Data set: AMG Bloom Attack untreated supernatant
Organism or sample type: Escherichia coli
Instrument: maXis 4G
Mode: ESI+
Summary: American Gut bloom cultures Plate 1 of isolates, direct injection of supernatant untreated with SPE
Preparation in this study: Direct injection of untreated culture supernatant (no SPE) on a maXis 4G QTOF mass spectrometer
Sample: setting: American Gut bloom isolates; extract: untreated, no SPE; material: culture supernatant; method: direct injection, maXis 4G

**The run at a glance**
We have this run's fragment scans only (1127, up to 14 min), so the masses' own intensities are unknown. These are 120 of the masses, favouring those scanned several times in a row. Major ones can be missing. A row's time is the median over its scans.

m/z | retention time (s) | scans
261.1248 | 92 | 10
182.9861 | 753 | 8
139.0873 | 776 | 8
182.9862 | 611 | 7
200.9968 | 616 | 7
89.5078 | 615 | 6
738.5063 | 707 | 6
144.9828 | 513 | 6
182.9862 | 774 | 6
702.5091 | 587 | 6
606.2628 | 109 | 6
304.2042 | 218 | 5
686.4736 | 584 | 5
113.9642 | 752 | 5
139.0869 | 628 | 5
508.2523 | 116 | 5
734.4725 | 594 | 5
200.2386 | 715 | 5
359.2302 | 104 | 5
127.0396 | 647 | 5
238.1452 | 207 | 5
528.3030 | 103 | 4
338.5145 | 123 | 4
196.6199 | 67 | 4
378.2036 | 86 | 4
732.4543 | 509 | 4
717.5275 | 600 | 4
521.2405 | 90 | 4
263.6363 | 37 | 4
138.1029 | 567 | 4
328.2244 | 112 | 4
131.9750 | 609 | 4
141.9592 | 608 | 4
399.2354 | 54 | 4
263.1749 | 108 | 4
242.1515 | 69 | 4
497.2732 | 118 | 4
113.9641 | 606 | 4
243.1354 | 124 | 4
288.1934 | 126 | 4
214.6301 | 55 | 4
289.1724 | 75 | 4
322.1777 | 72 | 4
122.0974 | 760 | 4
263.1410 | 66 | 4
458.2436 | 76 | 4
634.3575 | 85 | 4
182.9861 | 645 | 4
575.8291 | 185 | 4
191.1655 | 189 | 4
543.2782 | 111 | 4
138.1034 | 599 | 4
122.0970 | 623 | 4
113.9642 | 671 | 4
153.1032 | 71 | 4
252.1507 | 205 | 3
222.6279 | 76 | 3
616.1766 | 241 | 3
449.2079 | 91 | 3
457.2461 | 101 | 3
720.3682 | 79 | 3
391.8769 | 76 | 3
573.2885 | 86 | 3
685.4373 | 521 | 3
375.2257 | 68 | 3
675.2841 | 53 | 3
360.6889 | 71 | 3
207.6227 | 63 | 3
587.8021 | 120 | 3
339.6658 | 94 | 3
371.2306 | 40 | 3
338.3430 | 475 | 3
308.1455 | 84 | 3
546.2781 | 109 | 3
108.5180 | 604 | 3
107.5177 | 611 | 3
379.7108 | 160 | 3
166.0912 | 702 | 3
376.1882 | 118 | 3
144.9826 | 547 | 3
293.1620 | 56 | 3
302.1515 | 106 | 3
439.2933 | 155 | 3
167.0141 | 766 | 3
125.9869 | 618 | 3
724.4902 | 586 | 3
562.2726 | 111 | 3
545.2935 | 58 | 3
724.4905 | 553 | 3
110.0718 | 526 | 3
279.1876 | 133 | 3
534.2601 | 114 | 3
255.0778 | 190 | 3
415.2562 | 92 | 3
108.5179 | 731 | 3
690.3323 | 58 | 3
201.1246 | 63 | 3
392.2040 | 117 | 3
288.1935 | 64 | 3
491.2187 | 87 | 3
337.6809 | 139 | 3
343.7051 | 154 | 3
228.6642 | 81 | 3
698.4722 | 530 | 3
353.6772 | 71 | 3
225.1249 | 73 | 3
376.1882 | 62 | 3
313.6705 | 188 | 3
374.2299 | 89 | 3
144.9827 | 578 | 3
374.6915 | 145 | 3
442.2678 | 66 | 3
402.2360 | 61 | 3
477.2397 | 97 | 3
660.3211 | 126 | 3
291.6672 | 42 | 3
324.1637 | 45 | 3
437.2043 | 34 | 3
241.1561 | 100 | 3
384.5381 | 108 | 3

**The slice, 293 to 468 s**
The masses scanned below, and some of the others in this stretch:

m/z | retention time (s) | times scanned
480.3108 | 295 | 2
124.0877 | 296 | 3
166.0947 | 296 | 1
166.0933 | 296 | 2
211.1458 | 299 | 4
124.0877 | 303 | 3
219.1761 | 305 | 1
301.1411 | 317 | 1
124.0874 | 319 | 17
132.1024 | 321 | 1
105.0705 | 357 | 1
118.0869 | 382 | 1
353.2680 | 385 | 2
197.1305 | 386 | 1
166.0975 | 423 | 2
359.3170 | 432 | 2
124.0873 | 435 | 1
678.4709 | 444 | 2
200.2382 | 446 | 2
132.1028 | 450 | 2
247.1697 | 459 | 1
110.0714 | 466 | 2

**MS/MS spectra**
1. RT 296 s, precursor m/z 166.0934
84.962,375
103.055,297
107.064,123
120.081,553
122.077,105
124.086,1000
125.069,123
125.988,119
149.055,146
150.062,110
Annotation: Formula: undetermined. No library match.

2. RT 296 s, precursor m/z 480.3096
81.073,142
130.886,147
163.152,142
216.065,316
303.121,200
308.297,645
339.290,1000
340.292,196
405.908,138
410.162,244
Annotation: lysophosphatidylethanolamine; LPE 18:1; C23H46NO7P; [M+H]+. The chain is known only by its carbons and double bonds.
Peaks:
  m/z 339.290 C21H39O3+

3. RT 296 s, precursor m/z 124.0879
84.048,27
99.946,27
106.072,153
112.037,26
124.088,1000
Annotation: Ion formula probably C6H10N3+. This scan alone may not settle the call.

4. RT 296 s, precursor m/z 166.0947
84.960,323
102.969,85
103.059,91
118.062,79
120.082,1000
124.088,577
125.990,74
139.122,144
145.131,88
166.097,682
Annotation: Formula: undetermined. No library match.

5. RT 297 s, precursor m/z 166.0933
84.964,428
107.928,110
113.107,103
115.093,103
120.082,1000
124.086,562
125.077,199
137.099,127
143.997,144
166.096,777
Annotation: Low-mass fragments fit 113.107 C6H13N2+. Formula: undetermined. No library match.

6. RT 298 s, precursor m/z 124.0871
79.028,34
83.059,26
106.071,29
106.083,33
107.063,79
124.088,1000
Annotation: Ion formula C6H10N3+; adduct and structure open. This scan alone may not settle the call.

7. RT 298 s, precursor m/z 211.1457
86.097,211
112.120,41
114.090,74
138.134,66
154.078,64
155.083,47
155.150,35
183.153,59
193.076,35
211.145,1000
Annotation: Ion formula C11H19N2O2+; adduct and structure open. This scan alone may not settle the call.

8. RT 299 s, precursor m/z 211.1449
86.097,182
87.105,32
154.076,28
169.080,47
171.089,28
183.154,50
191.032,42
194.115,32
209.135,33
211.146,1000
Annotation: Low-mass fragments fit 86.097 C5H12N+. Commonly read as 86.097 (leucine or isoleucine immonium), though other structures fit. Candidate ion formulas, none certain: C11H19N2O2+ 0.15. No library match.

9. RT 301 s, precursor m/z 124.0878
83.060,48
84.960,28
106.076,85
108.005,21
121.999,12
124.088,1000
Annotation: Ion formula C6H10N3+; adduct and structure open. This scan alone may not settle the call.

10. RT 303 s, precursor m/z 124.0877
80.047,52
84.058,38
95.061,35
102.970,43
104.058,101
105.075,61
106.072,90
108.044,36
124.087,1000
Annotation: Ion formula probably C6H10N3+. This scan alone may not settle the call.

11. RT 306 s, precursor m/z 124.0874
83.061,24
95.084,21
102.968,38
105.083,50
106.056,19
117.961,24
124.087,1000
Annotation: Ion formula probably C6H10N3+. This scan alone may not settle the call.

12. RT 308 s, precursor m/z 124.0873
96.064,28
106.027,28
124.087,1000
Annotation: Ion formula C6H10N3+; adduct and structure open. This scan alone may not settle the call.

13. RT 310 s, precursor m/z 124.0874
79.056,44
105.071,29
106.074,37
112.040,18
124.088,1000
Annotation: Ion formula probably C6H10N3+.

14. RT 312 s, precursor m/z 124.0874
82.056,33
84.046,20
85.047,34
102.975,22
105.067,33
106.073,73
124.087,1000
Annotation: Ion C6H10N3+, likely [M+H]+ of C6H9N3; structure open.

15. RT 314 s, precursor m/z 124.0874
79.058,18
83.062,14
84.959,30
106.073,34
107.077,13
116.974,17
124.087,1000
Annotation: Ion formula C6H10N3+; adduct and structure open. This scan alone may not settle the call.

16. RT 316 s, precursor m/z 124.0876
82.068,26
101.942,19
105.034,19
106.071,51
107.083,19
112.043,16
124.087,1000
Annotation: Ion formula probably C6H10N3+.

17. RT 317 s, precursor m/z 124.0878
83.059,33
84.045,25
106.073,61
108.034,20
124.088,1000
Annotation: Ion formula probably C6H10N3+. This scan alone may not settle the call.

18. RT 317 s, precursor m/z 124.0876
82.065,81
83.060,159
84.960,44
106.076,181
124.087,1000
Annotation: Ion formula C6H10N3+; adduct and structure open.
Peaks:
  m/z 82.065 C5H8N+ loss of CH2N2
  m/z 83.060 C4H7N2+ loss of C2H3N
  m/z 124.087 precursor

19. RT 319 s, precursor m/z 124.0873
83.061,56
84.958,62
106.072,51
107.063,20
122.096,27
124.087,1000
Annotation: Ion formula C6H10N3+; adduct and structure open.

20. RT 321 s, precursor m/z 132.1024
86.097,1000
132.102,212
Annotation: Ion C6H14NO2+, likely [M+H]+ of C6H13NO2; structure open.
Peaks:
  m/z 86.097 C5H12N+ loss of CH2O2
  m/z 132.102 precursor
Chance of each structure for C6H13NO2 [M+H]+:
  Isoleucine, CCC(C)C(N)C(=O)O: 0.21
  Leucine, CC(C)CC(N)C(=O)O: 0.05
  not listed: 0.74

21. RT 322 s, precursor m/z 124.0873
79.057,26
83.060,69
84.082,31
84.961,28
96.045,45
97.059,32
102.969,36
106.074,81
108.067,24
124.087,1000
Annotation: Ion formula probably C6H10N3+.

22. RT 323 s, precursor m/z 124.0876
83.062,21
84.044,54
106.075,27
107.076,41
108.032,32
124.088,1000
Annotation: Ion formula C6H10N3+; adduct and structure open. This scan alone may not settle the call.

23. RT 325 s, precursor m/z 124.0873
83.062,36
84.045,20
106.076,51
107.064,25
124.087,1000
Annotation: Ion formula probably C6H10N3+. This scan alone may not settle the call.

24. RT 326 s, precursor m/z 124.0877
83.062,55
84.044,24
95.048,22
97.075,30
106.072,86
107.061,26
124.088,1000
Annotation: Ion formula C6H10N3+; adduct and structure open. This scan alone may not settle the call.

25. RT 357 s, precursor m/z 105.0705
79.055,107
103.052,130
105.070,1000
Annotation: Ion formula probably C8H9+. This scan alone may not settle the call.

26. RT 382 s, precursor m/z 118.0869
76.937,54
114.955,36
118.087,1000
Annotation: Ion formula probably C5H12NO2+. This scan alone may not settle the call.

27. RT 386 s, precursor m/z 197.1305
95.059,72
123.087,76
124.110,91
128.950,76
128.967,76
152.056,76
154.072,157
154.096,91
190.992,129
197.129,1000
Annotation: Formula: undetermined. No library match.

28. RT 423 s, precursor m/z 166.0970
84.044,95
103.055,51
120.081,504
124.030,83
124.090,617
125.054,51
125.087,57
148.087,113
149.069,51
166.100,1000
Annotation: Losses from the precursor: H2O to 148.087. Low-mass fragments fit 120.081 C8H10N+, 84.044 C4H6NO+. Commonly read as 120.081 (phenylalanine immonium), 84.044 (glutamate or glutamine fragment), though other structures fit. Formula: undetermined. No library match.

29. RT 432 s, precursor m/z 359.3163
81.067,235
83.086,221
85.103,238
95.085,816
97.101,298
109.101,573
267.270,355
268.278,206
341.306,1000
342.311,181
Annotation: Probably MG 18:0, C21H42O4, as [M+H]+.
Peaks:
  m/z 83.086 C6H11+
  m/z 95.085 C7H11+
  m/z 97.101 C7H13+
  m/z 109.101 C8H13+
  m/z 267.270 C18H35O+ loss of C3H8O3
  m/z 341.306 C21H41O3+ loss of H2O

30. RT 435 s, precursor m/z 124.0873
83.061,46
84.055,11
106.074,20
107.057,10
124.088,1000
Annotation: Ion formula C6H10N3+; adduct and structure open.
Peaks:
  m/z 83.061 C4H7N2+ loss of C2H3N
  m/z 124.088 precursor

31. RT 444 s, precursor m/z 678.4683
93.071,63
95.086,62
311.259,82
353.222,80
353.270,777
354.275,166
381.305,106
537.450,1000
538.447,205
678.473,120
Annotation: Probably PS O-29:1, C35H68NO9P, as [M+H]+.
Peaks:
  m/z 95.086 C7H11+
  m/z 311.259 C19H35O3+
  m/z 353.222 C20H34O3P+
  m/z 353.270 C21H37O4+
  m/z 537.450 C33H61O5+
  m/z 538.447 C32H60NO5+
  m/z 678.473 precursor

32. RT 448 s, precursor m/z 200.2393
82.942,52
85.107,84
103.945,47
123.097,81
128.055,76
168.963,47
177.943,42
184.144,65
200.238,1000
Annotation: Ion formula probably C13H30N+. This scan alone may not settle the call.

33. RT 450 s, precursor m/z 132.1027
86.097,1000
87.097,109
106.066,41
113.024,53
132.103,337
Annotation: Ion C6H14NO2+, likely [M+H]+ of C6H13NO2; structure open. Class: Carboxylic acids and derivatives.
Peaks:
  m/z 86.097 C5H12N+ loss of CH2O2
  m/z 132.103 precursor
Chance of each structure for C6H13NO2 [M+H]+:
  Leucine, CC(C)CC(N)C(=O)O: 0.30
  not listed: 0.70

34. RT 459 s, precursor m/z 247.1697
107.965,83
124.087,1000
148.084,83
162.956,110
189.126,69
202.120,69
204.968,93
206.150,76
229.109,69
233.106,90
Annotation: Ion formula probably C16H23O2+.

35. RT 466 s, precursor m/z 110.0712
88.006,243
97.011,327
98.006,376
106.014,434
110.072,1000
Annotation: Ion formula probably C5H8N3+. This scan alone may not settle the call. Some main peaks are unassigned, so the spectrum may be mixed.

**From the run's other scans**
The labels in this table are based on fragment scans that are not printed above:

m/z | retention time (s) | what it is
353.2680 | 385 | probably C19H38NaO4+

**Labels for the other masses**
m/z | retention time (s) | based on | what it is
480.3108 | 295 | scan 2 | LPE 18:1, C23H46NO7P [M+H]+
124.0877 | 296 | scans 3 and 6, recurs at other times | tentatively C6H10N3+ (perhaps background, or a peak's tail)
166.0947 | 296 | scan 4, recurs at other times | unknown (perhaps background, or a peak's tail)
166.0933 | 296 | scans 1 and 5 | unknown
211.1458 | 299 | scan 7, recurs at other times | probably C11H19N2O2+ (perhaps background, or a peak's tail)
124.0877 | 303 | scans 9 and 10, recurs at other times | probably C6H10N3+ (perhaps background, or a peak's tail)
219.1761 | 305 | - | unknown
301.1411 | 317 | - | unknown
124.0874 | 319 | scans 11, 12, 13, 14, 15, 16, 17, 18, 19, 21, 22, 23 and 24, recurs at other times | probably C6H9N3 [M+H]+ (perhaps background, or a peak's tail)
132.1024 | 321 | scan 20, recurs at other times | probably C6H13NO2 [M+H]+ (perhaps background, or a peak's tail)
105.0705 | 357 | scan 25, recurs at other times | tentatively C8H9+ (perhaps background, or a peak's tail)
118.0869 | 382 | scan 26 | tentatively C5H12NO2+
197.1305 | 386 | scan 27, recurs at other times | unknown (perhaps background, or a peak's tail)
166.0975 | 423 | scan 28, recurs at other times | unknown (perhaps background, or a peak's tail)
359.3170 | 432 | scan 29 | likely MG 18:0, C21H42O4 [M+H]+
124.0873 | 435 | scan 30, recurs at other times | C6H10N3+ (perhaps background, or a peak's tail)
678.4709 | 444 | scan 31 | likely PS O-29:1, C35H68NO9P [M+H]+
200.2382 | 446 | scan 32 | tentatively C13H30N+
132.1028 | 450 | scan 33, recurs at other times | probably C6H13NO2 [M+H]+ (perhaps background, or a peak's tail)
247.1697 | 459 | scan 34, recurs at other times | tentatively C16H23O2+ (perhaps background, or a peak's tail)
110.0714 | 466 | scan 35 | tentatively C5H8N3+ (the spectrum may be mixed)